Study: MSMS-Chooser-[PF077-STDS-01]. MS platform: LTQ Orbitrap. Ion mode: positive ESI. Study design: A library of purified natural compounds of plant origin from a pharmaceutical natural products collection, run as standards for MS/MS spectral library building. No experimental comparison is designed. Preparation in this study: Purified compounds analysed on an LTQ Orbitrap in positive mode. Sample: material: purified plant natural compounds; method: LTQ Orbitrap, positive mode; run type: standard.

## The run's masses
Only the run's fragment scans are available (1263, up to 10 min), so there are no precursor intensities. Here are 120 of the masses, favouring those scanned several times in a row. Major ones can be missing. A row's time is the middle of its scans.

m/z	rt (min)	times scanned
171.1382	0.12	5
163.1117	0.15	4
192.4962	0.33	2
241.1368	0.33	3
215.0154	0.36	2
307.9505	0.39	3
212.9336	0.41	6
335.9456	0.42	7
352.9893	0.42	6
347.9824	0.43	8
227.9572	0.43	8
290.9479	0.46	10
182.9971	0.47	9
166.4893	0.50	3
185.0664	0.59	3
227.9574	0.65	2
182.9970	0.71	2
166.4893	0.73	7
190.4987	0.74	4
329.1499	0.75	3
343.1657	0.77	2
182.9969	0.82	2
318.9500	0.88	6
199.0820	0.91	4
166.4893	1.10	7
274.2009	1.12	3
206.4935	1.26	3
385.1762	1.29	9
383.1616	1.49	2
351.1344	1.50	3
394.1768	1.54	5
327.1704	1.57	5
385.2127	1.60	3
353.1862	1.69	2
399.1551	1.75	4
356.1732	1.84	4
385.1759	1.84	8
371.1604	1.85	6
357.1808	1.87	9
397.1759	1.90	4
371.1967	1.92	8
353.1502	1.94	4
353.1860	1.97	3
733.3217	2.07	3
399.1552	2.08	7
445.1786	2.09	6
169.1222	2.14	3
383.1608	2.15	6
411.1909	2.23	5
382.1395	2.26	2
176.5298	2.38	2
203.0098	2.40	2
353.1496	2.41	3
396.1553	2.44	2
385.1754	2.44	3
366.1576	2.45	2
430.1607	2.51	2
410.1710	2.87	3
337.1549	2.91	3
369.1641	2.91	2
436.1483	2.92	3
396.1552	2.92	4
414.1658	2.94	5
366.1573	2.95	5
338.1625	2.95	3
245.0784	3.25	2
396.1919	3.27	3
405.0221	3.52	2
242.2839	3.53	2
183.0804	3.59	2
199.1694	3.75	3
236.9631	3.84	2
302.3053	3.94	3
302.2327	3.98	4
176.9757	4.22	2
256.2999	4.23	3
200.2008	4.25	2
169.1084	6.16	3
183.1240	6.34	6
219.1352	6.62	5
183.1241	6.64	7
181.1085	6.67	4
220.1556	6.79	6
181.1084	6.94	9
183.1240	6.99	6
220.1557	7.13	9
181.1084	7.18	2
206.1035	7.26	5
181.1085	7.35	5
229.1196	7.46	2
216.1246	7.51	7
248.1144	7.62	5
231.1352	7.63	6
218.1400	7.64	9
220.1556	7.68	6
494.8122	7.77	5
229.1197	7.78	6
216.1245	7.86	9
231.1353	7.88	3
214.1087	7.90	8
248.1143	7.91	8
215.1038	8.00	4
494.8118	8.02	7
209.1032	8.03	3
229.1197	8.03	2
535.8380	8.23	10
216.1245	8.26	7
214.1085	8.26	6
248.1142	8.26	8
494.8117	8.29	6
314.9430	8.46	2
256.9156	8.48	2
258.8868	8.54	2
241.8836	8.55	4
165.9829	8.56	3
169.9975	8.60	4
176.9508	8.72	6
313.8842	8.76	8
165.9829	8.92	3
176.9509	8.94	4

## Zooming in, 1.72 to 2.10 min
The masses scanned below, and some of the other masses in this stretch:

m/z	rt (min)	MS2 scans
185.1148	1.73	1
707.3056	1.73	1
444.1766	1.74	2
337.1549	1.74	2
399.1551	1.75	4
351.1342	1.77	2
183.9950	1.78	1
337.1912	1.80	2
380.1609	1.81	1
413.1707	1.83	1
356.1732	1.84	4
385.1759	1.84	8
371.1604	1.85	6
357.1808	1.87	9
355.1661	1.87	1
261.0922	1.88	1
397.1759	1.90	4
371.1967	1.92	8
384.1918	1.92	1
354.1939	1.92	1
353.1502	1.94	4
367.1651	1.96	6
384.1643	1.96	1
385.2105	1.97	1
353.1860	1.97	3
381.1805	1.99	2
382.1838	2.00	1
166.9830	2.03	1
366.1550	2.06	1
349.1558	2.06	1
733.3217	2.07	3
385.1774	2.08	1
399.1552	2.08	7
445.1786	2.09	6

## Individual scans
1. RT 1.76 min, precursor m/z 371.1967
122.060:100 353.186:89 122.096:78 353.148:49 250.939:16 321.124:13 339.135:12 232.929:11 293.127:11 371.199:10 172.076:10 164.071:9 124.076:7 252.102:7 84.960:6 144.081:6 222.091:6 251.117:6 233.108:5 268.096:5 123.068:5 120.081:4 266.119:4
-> Likely formula C21H26N2O4 ([M+H]+, ion C21H27N2O4+).
Fragment ions:
120.081 = C8H10N+
122.060 = C7H8NO+
122.096 = C8H12N+
124.076 = C7H10NO+
144.081 = C10H10N+
164.071 = C9H10NO2+
172.076 = C11H10NO+
222.091 = C15H12NO+
251.117 = C16H15N2O+
252.102 = C16H14NO2+
266.119 = C17H16NO2+
268.096 = C16H14NO3+
293.127 = C18H17N2O2+
353.186 = C21H25N2O3+ (H2O lost)
371.199 = C21H27N2O4+ precursor

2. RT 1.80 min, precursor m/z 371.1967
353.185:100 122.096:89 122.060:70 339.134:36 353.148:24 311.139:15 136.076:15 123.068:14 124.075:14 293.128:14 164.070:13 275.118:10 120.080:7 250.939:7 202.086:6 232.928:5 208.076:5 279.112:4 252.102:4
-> Likely formula C21H26N2O4 ([M+H]+, ion C21H27N2O4+).
Fragment ions:
120.080 = C8H10N+
122.060 = C7H8NO+
122.096 = C8H12N+
124.075 = C7H10NO+
136.076 = C8H10NO+
164.070 = C9H10NO2+
202.086 = C12H12NO2+
208.076 = C14H10NO+
252.102 = C16H14NO2+
275.118 = C18H15N2O+
293.128 = C18H17N2O2+
311.139 = C18H19N2O3+ (C3H8O lost)
353.185 = C21H25N2O3+ (H2O lost)

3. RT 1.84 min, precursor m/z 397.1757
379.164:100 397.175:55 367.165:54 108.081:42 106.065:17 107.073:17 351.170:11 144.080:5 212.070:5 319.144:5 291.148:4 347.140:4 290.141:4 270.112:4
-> Likely formula C22H24N2O5 ([M+H]+, ion C22H25N2O5+).
Fragment ions:
106.065 = C7H8N+
108.081 = C7H10N+
144.080 = C10H10N+
212.070 = C13H10NO2+
270.112 = C16H16NO3+
291.148 = C19H19N2O+
319.144 = C20H19N2O2+ (C2H6O3 lost)
347.140 = C21H19N2O3+
351.170 = C21H23N2O3+ (CH2O2 lost)
367.165 = C21H23N2O4+ (CH2O lost)
379.164 = C22H23N2O4+ (H2O lost)
397.175 = C22H25N2O5+ precursor

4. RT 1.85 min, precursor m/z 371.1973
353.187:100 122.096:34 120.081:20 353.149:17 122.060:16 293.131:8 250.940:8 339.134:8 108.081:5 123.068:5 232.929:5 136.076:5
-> Likely formula C21H26N2O4 ([M+H]+, ion C21H27N2O4+).
Fragment ions:
108.081 = C7H10N+
120.081 = C8H10N+
122.060 = C7H8NO+
122.096 = C8H12N+
136.076 = C8H10NO+
293.131 = C18H17N2O2+
353.187 = C21H25N2O3+ (H2O lost)

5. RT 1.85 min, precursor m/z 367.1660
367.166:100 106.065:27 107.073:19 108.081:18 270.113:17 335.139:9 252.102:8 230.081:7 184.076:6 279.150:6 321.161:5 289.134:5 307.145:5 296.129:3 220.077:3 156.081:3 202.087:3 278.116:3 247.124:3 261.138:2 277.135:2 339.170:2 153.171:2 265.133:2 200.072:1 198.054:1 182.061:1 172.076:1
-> Composition C21H23N2O4+; not identified further. Likely class: Corynanthean-type alkaloids.
Fragment ions:
106.065 = C7H8N+
108.081 = C7H10N+
156.081 = C11H10N+
172.076 = C11H10NO+
182.061 = C12H8NO+
184.076 = C12H10NO+
198.054 = C12H8NO2+
202.087 = C12H12NO2+
220.077 = C15H10NO+
230.081 = C13H12NO3+
247.124 = C17H15N2+
252.102 = C16H14NO2+
261.138 = C18H17N2+
265.133 = C17H17N2O+
270.113 = C16H16NO3+ (C5H7NO lost)
277.135 = C18H17N2O+ (C3H6O3 lost)
278.116 = C18H16NO2+ (C3H7NO2 lost)
279.150 = C18H19N2O+ (C3H4O3 lost)
289.134 = C19H17N2O+ (C2H6O3 lost)
296.129 = C18H18NO3+ (C3H5NO lost)
307.145 = C19H19N2O2+ (C2H4O2 lost)
321.161 = C20H21N2O2+ (CH2O2 lost)
335.139 = C20H19N2O3+ (CH4O lost)
339.170 = C20H23N2O3+ (CO lost)
367.166 = C21H23N2O4+ precursor

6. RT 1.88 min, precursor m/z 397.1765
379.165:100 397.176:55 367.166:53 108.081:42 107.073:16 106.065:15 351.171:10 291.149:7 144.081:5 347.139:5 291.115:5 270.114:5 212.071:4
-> Likely formula C22H24N2O5 ([M+H]+, ion C22H25N2O5+).
Fragment ions:
106.065 = C7H8N+
108.081 = C7H10N+
144.081 = C10H10N+
212.071 = C13H10NO2+
270.114 = C16H16NO3+
291.115 = C18H15N2O2+
291.149 = C19H19N2O+
347.139 = C21H19N2O3+
351.171 = C21H23N2O3+ (CH2O2 lost)
367.166 = C21H23N2O4+ (CH2O lost)
379.165 = C22H23N2O4+ (H2O lost)
397.176 = C22H25N2O5+ precursor

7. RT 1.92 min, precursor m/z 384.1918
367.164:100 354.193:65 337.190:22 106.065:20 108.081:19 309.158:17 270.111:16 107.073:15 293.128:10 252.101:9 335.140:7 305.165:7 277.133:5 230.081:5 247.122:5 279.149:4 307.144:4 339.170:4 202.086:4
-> Ion formula probably C21H26N3O4+.
Fragment ions:
106.065 = C7H8N+
108.081 = C7H10N+
202.086 = C12H12NO2+
230.081 = C13H12NO3+
247.122 = C17H15N2+
252.101 = C16H14NO2+
270.111 = C16H16NO3+
277.133 = C18H17N2O+
279.149 = C18H19N2O+
293.128 = C18H17N2O2+ (C3H9NO2 lost)
305.165 = C20H21N2O+ (CH5NO3 lost)
307.144 = C19H19N2O2+ (C2H7NO2 lost)
309.158 = C19H21N2O2+ (C2H5NO2 lost)
335.140 = C20H19N2O3+
339.170 = C20H23N2O3+ (CH3NO lost)
367.164 = C21H23N2O4+ (NH3 lost)

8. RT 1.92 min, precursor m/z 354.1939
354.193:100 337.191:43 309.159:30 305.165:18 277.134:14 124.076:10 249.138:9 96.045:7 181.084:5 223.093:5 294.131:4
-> Candidate ion formulas, none certain: C18H29ClN3O2+ 0.11.

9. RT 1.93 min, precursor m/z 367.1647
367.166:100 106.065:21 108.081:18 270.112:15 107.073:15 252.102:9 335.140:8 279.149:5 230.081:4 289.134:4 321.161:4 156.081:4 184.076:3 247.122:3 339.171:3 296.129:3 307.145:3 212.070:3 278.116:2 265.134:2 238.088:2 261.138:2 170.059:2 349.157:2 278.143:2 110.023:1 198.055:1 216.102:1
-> Composition C21H23N2O4+; not identified further. Likely class: Corynanthean-type alkaloids.
Fragment ions:
106.065 = C7H8N+
108.081 = C7H10N+
110.023 = C5H4NO2+
156.081 = C11H10N+
170.059 = C11H8NO+
184.076 = C12H10NO+
198.055 = C12H8NO2+
212.070 = C13H10NO2+
216.102 = C13H14NO2+
230.081 = C13H12NO3+
247.122 = C17H15N2+
252.102 = C16H14NO2+
261.138 = C18H17N2+
265.134 = C17H17N2O+
270.112 = C16H16NO3+ (C5H7NO lost)
278.116 = C18H16NO2+ (C3H7NO2 lost)
279.149 = C18H19N2O+ (C3H4O3 lost)
289.134 = C19H17N2O+ (C2H6O3 lost)
296.129 = C18H18NO3+ (C3H5NO lost)
307.145 = C19H19N2O2+ (C2H4O2 lost)
321.161 = C20H21N2O2+ (CH2O2 lost)
335.140 = C20H19N2O3+ (CH4O lost)
339.171 = C20H23N2O3+ (CO lost)
349.157 = C21H21N2O3+ (H2O lost)
367.166 = C21H23N2O4+ precursor

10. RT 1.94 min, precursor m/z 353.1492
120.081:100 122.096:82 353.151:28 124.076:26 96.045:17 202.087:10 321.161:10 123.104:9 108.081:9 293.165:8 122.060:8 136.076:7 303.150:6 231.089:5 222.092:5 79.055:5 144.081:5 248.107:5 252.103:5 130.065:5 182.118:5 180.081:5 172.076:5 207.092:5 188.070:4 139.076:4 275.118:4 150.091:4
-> Ion formula probably C20H21N2O4+.
Fragment ions:
79.055 = C6H7+
96.045 = C5H6NO+
108.081 = C7H10N+
120.081 = C8H10N+
122.060 = C7H8NO+
122.096 = C8H12N+
124.076 = C7H10NO+
130.065 = C9H8N+
136.076 = C8H10NO+
139.076 = C8H11O2+
144.081 = C10H10N+
150.091 = C9H12NO+
172.076 = C11H10NO+
180.081 = C13H10N+
182.118 = C10H16NO2+
188.070 = C11H10NO2+
202.087 = C12H12NO2+
207.092 = C14H11N2+
222.092 = C15H12NO+
248.107 = C17H14NO+
252.103 = C16H14NO2+
275.118 = C18H15N2O+ (C2H6O3 lost)
353.151 = C20H21N2O4+ precursor

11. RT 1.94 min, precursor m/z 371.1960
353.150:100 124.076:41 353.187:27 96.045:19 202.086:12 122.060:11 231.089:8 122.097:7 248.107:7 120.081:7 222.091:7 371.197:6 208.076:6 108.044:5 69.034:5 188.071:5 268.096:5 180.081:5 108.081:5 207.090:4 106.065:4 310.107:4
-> Ion formula probably C21H27N2O4+. This scan alone may not settle the call.
Fragment ions:
69.034 = C4H5O+
96.045 = C5H6NO+
106.065 = C7H8N+
108.044 = C6H6NO+
108.081 = C7H10N+
120.081 = C8H10N+
122.060 = C7H8NO+
122.097 = C8H12N+
124.076 = C7H10NO+
180.081 = C13H10N+
188.071 = C11H10NO2+
202.086 = C12H12NO2+
207.090 = C14H11N2+
208.076 = C14H10NO+
222.091 = C15H12NO+
268.096 = C16H14NO3+
353.187 = C21H25N2O3+ (H2O lost)
371.197 = C21H27N2O4+ precursor

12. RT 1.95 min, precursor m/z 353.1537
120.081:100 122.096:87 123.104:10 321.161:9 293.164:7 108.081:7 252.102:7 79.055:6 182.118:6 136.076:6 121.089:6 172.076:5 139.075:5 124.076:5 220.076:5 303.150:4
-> Ion formula probably C20H21N2O4+.
Fragment ions:
79.055 = C6H7+
108.081 = C7H10N+
120.081 = C8H10N+
122.096 = C8H12N+
124.076 = C7H10NO+
136.076 = C8H10NO+
139.075 = C8H11O2+
172.076 = C11H10NO+
182.118 = C10H16NO2+
220.076 = C15H10NO+
252.102 = C16H14NO2+

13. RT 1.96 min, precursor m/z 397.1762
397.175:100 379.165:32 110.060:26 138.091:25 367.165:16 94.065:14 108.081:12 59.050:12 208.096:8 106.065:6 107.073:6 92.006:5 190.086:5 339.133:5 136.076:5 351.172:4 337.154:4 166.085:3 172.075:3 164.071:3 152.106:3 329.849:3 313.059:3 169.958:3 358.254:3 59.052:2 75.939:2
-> Likely formula C22H24N2O5 ([M+H]+, ion C22H25N2O5+).
Fragment ions:
59.050 = C3H7O+
94.065 = C6H8N+
106.065 = C7H8N+
108.081 = C7H10N+
110.060 = C6H8NO+
136.076 = C8H10NO+
138.091 = C8H12NO+
152.106 = C9H14NO+
164.071 = C9H10NO2+
166.085 = C9H12NO2+
172.075 = C11H10NO+
190.086 = C11H12NO2+
208.096 = C11H14NO3+
337.154 = C20H21N2O3+ (C2H4O2 lost)
339.133 = C19H19N2O4+ (C3H6O lost)
351.172 = C21H23N2O3+ (CH2O2 lost)
367.165 = C21H23N2O4+ (CH2O lost)
379.165 = C22H23N2O4+ (H2O lost)
397.175 = C22H25N2O5+ precursor

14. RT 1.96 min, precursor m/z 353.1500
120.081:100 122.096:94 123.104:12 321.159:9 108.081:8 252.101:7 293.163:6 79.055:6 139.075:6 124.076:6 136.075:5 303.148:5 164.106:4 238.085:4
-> Ion formula probably C20H21N2O4+. May be an in-source fragment.
Fragment ions:
79.055 = C6H7+
108.081 = C7H10N+
120.081 = C8H10N+
122.096 = C8H12N+
124.076 = C7H10NO+
136.075 = C8H10NO+
139.075 = C8H11O2+
164.106 = C10H14NO+
238.085 = C15H12NO2+
252.101 = C16H14NO2+

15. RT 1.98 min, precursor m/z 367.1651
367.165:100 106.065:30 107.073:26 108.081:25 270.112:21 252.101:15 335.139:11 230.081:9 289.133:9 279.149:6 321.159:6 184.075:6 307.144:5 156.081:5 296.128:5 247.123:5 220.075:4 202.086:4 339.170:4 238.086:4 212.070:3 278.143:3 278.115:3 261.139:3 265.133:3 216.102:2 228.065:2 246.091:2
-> Composition C21H23N2O4+; not identified further. Likely class: Corynanthean-type alkaloids.
Fragment ions:
106.065 = C7H8N+
108.081 = C7H10N+
156.081 = C11H10N+
184.075 = C12H10NO+
202.086 = C12H12NO2+
212.070 = C13H10NO2+
216.102 = C13H14NO2+
220.075 = C15H10NO+
228.065 = C13H10NO3+
230.081 = C13H12NO3+
238.086 = C15H12NO2+
246.091 = C17H12NO+
247.123 = C17H15N2+
252.101 = C16H14NO2+
261.139 = C18H17N2+
265.133 = C17H17N2O+
270.112 = C16H16NO3+ (C5H7NO lost)
278.115 = C18H16NO2+ (C3H7NO2 lost)
279.149 = C18H19N2O+ (C3H4O3 lost)
289.133 = C19H17N2O+ (C2H6O3 lost)
296.128 = C18H18NO3+ (C3H5NO lost)
307.144 = C19H19N2O2+ (C2H4O2 lost)
321.159 = C20H21N2O2+ (CH2O2 lost)
335.139 = C20H19N2O3+ (CH4O lost)
339.170 = C20H23N2O3+ (CO lost)
367.165 = C21H23N2O4+ precursor

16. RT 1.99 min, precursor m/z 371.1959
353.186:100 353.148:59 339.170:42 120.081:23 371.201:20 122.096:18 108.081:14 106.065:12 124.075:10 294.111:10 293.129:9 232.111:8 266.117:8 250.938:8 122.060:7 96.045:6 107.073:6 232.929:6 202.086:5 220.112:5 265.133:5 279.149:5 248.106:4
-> Ion formula probably C21H27N2O4+.
Fragment ions:
96.045 = C5H6NO+
106.065 = C7H8N+
108.081 = C7H10N+
120.081 = C8H10N+
122.060 = C7H8NO+
122.096 = C8H12N+
124.075 = C7H10NO+
202.086 = C12H12NO2+
220.112 = C16H14N+
265.133 = C17H17N2O+
266.117 = C17H16NO2+
279.149 = C18H19N2O+ (C3H8O3 lost)
293.129 = C18H17N2O2+
294.111 = C18H16NO3+
339.170 = C20H23N2O3+ (CH4O lost)
353.186 = C21H25N2O3+ (H2O lost)

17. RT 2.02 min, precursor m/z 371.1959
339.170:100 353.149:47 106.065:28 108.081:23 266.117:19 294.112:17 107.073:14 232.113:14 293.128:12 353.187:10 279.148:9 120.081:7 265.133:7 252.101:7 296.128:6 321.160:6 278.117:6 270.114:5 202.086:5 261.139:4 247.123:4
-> Likely formula C21H26N2O4 ([M+H]+, ion C21H27N2O4+).
Possible structures for C21H26N2O4 [M+H]+ (probability):
CC=C1CNC2CC1C(C(=O)OC)C13CC(OC)OC21Nc1ccccc13: 16%
CC=C1CNC2CC1C(CO)(C(=O)OC)C13COCC21Nc1ccccc13: 4%
not listed: 80%
Fragment ions:
106.065 = C7H8N+
108.081 = C7H10N+
120.081 = C8H10N+
202.086 = C12H12NO2+
252.101 = C16H14NO2+
261.139 = C18H17N2+
265.133 = C17H17N2O+
266.117 = C17H16NO2+
270.114 = C16H16NO3+
278.117 = C18H16NO2+
279.148 = C18H19N2O+ (C3H8O3 lost)
293.128 = C18H17N2O2+
294.112 = C18H16NO3+
296.128 = C18H18NO3+ (C3H9NO lost)
321.160 = C20H21N2O2+
339.170 = C20H23N2O3+ (CH4O lost)
353.187 = C21H25N2O3+ (H2O lost)

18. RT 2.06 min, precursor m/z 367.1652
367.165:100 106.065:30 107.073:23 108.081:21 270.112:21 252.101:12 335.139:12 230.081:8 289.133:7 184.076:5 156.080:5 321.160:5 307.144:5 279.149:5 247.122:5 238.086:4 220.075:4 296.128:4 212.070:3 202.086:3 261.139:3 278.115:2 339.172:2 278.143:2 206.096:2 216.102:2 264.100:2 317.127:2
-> Composition C21H23N2O4+; not identified further. Likely class: Corynanthean-type alkaloids.
Fragment ions:
106.065 = C7H8N+
108.081 = C7H10N+
156.080 = C11H10N+
184.076 = C12H10NO+
202.086 = C12H12NO2+
206.096 = C15H12N+
212.070 = C13H10NO2+
216.102 = C13H14NO2+
220.075 = C15H10NO+
230.081 = C13H12NO3+
238.086 = C15H12NO2+
247.122 = C17H15N2+
252.101 = C16H14NO2+
261.139 = C18H17N2+
264.100 = C17H14NO2+
270.112 = C16H16NO3+ (C5H7NO lost)
278.115 = C18H16NO2+ (C3H7NO2 lost)
279.149 = C18H19N2O+ (C3H4O3 lost)
289.133 = C19H17N2O+ (C2H6O3 lost)
296.128 = C18H18NO3+ (C3H5NO lost)
307.144 = C19H19N2O2+ (C2H4O2 lost)
317.127 = C20H17N2O2+
321.160 = C20H21N2O2+ (CH2O2 lost)
335.139 = C20H19N2O3+ (CH4O lost)
339.172 = C20H23N2O3+ (CO lost)
367.165 = C21H23N2O4+ precursor

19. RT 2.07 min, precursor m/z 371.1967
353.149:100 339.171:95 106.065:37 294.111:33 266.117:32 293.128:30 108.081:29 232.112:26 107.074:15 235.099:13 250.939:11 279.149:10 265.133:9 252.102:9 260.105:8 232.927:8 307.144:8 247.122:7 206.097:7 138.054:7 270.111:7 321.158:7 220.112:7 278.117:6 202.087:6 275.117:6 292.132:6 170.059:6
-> Likely formula C21H26N2O4 ([M+H]+, ion C21H27N2O4+).
Possible structures for C21H26N2O4 [M+H]+ (probability):
CC=C1CNC2CC1C(C(=O)OC)C13CC(OC)OC21Nc1ccccc13: 16%
CC=C1CNC2CC1C(CO)(C(=O)OC)C13COCC21Nc1ccccc13: 4%
not listed: 80%
Fragment ions:
106.065 = C7H8N+
108.081 = C7H10N+
138.054 = C7H8NO2+
170.059 = C11H8NO+
202.087 = C12H12NO2+
206.097 = C15H12N+
220.112 = C16H14N+
252.102 = C16H14NO2+
260.105 = C18H14NO+
265.133 = C17H17N2O+
266.117 = C17H16NO2+
270.111 = C16H16NO3+
275.117 = C18H15N2O+
278.117 = C18H16NO2+
279.149 = C18H19N2O+ (C3H8O3 lost)
292.132 = C19H18NO2+
293.128 = C18H17N2O2+
294.111 = C18H16NO3+
307.144 = C19H19N2O2+
321.158 = C20H21N2O2+
339.171 = C20H23N2O3+ (CH4O lost)

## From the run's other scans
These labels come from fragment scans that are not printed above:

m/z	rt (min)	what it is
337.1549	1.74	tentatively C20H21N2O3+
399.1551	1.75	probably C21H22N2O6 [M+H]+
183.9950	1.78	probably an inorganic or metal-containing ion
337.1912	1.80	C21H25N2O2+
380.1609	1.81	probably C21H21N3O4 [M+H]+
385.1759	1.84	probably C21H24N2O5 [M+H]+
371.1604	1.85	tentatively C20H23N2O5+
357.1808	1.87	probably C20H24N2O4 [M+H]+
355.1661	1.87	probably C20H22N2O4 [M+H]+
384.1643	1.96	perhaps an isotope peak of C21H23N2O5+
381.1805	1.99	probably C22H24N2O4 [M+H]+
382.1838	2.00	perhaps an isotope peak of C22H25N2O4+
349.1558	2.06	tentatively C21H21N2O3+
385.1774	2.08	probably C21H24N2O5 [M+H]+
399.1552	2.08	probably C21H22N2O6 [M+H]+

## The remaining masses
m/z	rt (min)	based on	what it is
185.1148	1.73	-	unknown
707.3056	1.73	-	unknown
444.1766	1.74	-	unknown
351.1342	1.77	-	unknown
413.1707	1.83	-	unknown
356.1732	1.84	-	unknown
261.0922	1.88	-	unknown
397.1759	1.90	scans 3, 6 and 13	probably C22H24N2O5 [M+H]+
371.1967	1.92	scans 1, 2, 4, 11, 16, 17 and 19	probably C21H26N2O4 [M+H]+
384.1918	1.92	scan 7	tentatively C21H26N3O4+
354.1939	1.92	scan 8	unknown
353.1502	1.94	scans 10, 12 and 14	tentatively C20H21N2O4+
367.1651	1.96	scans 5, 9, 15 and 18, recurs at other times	C21H23N2O4+ (perhaps background, or a peak's tail)
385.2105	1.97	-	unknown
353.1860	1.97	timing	probably [M+H-H2O]+ of the molecule that gives 371.1967 (C21H26N2O4)
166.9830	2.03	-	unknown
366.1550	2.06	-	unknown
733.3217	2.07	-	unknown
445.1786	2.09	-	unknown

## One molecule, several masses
- At 1.92 min, 2 masses probably come from one molecule, C21H26N2O4: 371.1967 [M+H]+ and 353.1860 [M+H-H2O]+.